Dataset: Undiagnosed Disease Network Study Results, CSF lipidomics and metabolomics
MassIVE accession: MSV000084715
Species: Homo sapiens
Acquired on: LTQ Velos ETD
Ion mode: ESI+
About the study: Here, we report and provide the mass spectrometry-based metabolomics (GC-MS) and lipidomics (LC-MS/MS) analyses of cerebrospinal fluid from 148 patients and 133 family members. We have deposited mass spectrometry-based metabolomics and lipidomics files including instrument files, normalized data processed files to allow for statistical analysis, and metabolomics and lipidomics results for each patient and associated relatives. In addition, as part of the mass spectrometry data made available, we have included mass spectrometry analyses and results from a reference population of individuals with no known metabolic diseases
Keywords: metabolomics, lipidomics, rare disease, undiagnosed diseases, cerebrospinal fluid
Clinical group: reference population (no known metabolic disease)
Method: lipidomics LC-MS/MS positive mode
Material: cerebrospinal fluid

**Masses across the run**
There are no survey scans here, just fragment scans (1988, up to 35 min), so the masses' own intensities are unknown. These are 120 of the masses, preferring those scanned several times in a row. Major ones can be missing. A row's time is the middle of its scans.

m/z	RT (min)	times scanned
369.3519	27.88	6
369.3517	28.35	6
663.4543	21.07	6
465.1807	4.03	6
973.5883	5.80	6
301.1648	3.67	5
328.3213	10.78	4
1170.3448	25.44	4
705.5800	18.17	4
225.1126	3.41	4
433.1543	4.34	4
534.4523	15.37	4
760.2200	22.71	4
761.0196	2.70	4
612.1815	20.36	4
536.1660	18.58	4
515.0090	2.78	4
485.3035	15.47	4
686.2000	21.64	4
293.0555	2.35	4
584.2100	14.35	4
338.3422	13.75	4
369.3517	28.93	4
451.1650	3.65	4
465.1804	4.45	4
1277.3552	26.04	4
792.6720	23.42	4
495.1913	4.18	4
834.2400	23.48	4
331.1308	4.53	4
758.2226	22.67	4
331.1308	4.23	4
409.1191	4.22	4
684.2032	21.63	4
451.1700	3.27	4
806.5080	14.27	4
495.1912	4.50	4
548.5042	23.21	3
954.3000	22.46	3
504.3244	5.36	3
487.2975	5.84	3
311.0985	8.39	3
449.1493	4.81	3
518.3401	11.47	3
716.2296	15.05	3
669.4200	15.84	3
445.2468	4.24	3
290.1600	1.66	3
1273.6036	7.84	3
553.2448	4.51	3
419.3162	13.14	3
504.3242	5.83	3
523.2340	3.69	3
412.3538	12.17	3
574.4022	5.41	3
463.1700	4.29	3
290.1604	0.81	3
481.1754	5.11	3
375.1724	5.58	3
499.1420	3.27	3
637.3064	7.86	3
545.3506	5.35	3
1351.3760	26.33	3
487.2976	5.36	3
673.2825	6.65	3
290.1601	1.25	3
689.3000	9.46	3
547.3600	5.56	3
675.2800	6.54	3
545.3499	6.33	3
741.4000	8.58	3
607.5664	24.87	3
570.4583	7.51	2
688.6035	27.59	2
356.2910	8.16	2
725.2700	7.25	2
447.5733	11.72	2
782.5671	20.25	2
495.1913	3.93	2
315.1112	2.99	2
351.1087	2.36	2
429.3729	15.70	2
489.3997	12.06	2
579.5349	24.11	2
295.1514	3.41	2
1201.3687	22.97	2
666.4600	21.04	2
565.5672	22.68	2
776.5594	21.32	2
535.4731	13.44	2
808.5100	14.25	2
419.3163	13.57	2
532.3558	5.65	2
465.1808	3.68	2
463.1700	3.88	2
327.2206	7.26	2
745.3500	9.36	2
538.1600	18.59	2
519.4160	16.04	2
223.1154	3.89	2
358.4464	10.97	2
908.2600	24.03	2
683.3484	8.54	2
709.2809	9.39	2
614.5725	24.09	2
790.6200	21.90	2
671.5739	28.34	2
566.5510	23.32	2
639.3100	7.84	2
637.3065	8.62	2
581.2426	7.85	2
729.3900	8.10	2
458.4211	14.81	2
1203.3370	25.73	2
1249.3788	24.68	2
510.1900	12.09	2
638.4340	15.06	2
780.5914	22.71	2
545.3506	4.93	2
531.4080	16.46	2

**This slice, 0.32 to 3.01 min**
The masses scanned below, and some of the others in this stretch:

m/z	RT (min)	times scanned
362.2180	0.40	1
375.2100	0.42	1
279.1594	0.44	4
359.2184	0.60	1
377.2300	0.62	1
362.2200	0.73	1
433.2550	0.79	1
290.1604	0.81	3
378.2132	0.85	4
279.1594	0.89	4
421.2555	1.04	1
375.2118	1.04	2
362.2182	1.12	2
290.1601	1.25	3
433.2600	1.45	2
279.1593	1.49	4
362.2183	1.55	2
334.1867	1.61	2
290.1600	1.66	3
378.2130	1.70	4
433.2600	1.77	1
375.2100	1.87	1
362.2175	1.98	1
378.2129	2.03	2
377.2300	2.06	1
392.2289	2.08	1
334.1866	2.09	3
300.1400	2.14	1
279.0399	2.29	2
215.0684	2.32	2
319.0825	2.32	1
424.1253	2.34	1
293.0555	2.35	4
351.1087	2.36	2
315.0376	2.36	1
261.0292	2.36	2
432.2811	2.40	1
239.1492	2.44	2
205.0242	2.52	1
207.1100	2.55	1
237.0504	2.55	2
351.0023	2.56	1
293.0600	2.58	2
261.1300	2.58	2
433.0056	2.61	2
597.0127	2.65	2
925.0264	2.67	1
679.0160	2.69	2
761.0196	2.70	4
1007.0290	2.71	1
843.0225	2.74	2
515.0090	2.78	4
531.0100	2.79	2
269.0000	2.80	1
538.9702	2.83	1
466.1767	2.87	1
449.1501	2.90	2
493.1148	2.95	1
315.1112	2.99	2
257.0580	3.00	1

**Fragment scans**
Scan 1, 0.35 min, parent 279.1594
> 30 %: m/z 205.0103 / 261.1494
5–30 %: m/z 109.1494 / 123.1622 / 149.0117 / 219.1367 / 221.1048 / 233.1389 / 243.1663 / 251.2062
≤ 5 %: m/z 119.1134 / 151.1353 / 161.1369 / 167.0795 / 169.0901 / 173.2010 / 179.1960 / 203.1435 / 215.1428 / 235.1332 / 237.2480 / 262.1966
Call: Best ion formula, uncertain: C16H23O4+. Much of the strong signal is not assigned to this ion.

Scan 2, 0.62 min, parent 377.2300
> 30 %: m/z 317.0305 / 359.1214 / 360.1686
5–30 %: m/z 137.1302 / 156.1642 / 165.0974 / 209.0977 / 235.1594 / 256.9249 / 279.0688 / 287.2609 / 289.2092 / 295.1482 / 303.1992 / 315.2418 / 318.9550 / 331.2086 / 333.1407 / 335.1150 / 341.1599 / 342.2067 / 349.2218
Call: Best ion formula, uncertain: C20H34NaO5+. A better scan would help confirm this. Much of the strong signal is not assigned to this ion.

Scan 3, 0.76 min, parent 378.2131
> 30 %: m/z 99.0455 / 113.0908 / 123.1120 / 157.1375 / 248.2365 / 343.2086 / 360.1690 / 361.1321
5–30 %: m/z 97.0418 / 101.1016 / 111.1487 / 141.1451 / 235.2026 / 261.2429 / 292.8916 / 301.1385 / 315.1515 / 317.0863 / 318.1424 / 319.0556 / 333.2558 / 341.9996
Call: The ion is C17H32NO8+. A better scan would help confirm this.

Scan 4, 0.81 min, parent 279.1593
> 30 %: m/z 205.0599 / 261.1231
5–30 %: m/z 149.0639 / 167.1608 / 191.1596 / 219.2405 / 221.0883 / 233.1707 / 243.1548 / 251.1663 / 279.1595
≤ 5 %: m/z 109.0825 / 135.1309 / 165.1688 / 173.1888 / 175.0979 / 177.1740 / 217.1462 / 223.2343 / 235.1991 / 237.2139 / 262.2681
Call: The ion is C16H23O4+. A better scan would help confirm this. Much of the strong signal is not assigned to this ion.

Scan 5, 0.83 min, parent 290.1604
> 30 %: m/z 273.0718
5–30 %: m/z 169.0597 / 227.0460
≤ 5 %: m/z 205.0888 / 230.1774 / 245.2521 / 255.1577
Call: The ion is C13H24NO6+. A better scan would help confirm this. Much of the strong signal is not assigned to this ion.

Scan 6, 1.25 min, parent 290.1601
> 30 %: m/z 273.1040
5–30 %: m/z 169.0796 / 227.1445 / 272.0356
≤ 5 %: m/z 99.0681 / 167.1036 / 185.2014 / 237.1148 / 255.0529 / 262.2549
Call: The ion is C13H24NO6+. A better scan would help confirm this. Much of the strong signal is not assigned to this ion.

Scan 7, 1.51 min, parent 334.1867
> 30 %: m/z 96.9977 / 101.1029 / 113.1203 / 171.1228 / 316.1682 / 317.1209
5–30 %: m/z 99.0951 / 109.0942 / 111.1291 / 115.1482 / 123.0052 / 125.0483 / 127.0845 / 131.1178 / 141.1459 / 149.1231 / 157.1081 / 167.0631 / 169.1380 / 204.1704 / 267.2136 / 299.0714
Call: Best ion formula, uncertain: C15H28NO7+. A better scan would help confirm this. Much of the strong signal is not assigned to this ion.

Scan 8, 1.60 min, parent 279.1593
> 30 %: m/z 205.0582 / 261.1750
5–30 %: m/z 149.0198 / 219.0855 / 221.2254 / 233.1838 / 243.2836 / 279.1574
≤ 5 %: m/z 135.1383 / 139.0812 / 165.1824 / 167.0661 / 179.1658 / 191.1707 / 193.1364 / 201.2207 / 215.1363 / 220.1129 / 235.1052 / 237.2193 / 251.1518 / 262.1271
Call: The ion is C16H23O4+. A better scan would help confirm this. Much of the strong signal is not assigned to this ion.

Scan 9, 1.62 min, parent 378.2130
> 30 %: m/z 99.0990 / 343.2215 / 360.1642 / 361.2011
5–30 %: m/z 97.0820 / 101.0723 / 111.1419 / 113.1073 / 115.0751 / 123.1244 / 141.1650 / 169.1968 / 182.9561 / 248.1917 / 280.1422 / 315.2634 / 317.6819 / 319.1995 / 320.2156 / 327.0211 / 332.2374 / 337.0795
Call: Best ion formula, uncertain: C17H32NO8+. A better scan would help confirm this. Much of the strong signal is not assigned to this ion.

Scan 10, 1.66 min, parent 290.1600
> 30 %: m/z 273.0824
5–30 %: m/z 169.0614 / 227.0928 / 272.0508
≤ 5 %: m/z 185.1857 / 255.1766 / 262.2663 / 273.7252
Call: The ion is C13H24NO6+. A better scan would help confirm this. Much of the strong signal is not assigned to this ion.

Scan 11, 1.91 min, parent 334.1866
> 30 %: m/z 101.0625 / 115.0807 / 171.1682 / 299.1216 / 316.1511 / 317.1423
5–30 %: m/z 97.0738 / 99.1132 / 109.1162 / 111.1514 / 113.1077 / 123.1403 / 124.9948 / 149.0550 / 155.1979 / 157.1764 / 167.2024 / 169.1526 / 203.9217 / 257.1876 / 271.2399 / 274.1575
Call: Fragments with one fitting formula: 113.1077 C6H13N2+. Formula: undetermined. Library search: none.

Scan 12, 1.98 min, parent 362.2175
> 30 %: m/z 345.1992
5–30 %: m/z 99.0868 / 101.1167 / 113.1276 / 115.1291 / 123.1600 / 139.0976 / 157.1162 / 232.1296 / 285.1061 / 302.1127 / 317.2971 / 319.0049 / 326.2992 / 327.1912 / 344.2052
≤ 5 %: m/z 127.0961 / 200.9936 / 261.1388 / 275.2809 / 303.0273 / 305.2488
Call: The ion is C17H32NO7+. A better scan would help confirm this. Much of the strong signal is not assigned to this ion.

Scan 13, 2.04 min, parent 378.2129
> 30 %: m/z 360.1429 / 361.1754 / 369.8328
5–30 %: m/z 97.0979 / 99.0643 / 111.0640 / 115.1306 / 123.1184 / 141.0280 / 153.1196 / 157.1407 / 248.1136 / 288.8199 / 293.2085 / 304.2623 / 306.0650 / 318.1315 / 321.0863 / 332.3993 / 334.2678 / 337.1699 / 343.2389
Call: Best ion formula, uncertain: C17H32NO8+. A better scan would help confirm this.

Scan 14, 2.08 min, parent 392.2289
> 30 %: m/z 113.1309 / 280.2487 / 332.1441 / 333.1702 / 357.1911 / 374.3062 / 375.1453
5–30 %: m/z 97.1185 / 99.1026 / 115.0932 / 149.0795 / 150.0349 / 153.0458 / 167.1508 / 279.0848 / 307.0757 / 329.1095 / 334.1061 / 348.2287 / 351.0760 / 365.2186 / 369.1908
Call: Neutral losses: HCN to 365.2186, H2O + NH3 to 357.1911. Formula: undetermined. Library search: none.

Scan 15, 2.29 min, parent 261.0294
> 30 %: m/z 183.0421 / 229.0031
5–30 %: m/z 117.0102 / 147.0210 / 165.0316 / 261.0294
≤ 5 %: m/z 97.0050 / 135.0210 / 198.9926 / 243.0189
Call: Likely metal adduct ion.

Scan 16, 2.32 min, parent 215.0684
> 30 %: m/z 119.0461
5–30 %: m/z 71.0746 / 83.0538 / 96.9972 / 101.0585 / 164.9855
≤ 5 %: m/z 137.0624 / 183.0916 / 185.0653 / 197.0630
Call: Best ion formula, uncertain: C11H12NaO3+.
Peak assignments: 119.0461 C6H8NaO+ (loss of C5H4O2)

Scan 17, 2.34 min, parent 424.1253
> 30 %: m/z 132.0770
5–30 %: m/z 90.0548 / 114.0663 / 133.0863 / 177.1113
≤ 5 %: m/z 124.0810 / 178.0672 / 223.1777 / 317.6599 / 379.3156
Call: Fragments with one fitting formula: 133.0863 C6H13O3+, 114.0663 C4H8N3O+, 90.0548 C3H8NO2+. Possible markers: 133.0863 (polyethylene glycol unit). Formula: undetermined. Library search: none.

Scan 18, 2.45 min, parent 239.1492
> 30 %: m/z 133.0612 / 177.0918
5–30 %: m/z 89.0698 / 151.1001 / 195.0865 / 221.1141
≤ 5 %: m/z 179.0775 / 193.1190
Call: The ion is C10H23O6+. A better scan would help confirm this. Much of the strong signal is not assigned to this ion.

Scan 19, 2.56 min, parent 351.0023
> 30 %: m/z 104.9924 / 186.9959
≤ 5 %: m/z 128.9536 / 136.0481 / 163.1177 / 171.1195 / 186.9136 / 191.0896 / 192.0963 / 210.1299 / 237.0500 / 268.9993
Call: Likely salt cluster ion: C8H12O8Na5+.

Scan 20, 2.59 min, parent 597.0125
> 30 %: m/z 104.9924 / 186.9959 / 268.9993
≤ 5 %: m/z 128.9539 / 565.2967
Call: Likely salt cluster ion: C14H21O14Na8+.

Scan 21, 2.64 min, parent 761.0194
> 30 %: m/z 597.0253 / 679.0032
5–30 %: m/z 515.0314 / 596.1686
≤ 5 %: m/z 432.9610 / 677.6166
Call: Likely salt cluster ion: C18H27O18Na10+. A better scan would help confirm this.

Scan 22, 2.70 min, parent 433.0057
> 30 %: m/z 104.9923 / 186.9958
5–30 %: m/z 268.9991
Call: Likely salt cluster ion: C10H15O10Na6+.

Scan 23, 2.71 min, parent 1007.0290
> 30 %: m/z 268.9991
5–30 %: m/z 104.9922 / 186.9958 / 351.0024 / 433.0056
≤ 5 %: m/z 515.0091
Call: Likely salt cluster ion: C24H36O24Na13+.

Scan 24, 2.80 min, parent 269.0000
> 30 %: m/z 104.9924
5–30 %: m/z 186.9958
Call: Likely salt cluster ion: C6H9O6Na4+.

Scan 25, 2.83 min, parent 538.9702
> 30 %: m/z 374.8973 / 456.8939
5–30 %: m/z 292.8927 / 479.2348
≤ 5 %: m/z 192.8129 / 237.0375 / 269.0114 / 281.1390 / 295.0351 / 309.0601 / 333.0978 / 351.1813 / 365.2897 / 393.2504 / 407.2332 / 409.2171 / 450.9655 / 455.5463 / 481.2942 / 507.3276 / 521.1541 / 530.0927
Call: Likely inorganic or metal-containing ion.

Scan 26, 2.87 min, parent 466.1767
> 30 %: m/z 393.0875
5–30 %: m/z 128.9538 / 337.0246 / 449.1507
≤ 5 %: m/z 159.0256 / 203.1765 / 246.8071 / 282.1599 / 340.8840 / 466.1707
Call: Ranked ion formulas (unconfirmed): C28H24N3O4+ 0.88. If C28H24N3O4+: assigned ions: 449.1507 C28H21N2O4+, 393.0875 C24H13N2O4+. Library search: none.

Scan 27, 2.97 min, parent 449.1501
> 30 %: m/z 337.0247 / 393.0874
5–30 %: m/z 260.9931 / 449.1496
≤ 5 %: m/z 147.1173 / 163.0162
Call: Neutral losses: C4H8 to 393.0874. Ranked ion formulas (unconfirmed): C19H31O8P2+ 0.11. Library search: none.

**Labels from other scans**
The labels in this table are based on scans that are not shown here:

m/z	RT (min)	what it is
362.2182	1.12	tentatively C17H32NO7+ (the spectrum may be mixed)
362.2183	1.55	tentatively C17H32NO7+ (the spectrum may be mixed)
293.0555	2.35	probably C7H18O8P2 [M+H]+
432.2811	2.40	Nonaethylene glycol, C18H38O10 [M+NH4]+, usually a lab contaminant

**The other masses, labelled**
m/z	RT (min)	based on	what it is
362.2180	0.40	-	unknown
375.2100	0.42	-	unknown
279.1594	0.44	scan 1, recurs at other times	tentatively C16H23O4+ (the spectrum may be mixed) (perhaps background, or a peak's tail)
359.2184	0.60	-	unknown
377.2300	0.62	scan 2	tentatively C20H34NaO5+ (the spectrum may be mixed)
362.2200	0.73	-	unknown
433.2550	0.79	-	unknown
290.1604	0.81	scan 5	probably C13H24NO6+ (the spectrum may be mixed)
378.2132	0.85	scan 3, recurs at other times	probably C17H32NO8+ (perhaps background, or a peak's tail)
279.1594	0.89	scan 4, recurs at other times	probably C16H23O4+ (the spectrum may be mixed) (perhaps background, or a peak's tail)
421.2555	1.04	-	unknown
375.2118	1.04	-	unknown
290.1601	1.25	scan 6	probably C13H24NO6+ (the spectrum may be mixed)
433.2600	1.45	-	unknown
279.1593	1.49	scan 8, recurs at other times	probably C16H23O4+ (the spectrum may be mixed) (perhaps background, or a peak's tail)
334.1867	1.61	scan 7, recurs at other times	tentatively C15H28NO7+ (the spectrum may be mixed) (perhaps background, or a peak's tail)
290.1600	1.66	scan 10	probably C13H24NO6+ (the spectrum may be mixed)
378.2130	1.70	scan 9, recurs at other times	tentatively C17H32NO8+ (the spectrum may be mixed) (perhaps background, or a peak's tail)
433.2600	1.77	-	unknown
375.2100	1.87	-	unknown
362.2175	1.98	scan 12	probably C17H32NO7+ (the spectrum may be mixed)
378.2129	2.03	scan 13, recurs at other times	tentatively C17H32NO8+ (perhaps background, or a peak's tail)
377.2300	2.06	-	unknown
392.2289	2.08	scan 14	unknown
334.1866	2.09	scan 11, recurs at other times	unknown (perhaps background, or a peak's tail)
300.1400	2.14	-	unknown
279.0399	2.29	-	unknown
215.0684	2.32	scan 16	tentatively C11H12NaO3+
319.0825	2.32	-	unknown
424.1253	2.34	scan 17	unknown
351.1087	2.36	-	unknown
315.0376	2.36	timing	probably [M+Na]+ of the molecule that gives 293.0555 (C7H18O8P2)
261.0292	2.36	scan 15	probably a metal adduct ion
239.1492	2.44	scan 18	probably C10H23O6+ (the spectrum may be mixed)
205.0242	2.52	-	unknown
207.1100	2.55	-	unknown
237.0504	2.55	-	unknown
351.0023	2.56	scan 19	probably a salt cluster ion
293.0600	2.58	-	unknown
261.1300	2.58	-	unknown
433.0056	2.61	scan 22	probably a salt cluster ion
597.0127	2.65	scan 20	probably a salt cluster ion
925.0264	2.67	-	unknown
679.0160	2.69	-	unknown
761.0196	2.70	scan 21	probably a salt cluster ion
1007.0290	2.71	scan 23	probably a salt cluster ion
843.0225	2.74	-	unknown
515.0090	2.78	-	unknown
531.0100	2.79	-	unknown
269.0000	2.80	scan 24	probably a salt cluster ion
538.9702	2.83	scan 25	probably an inorganic or metal-containing ion
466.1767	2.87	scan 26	unknown
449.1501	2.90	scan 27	unknown
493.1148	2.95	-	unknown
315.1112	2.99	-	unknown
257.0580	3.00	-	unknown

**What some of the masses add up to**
- At 2.35 min, 2 masses probably come from one molecule, C7H18O8P2: 293.0555 [M+H]+ and 315.0376 [M+Na]+.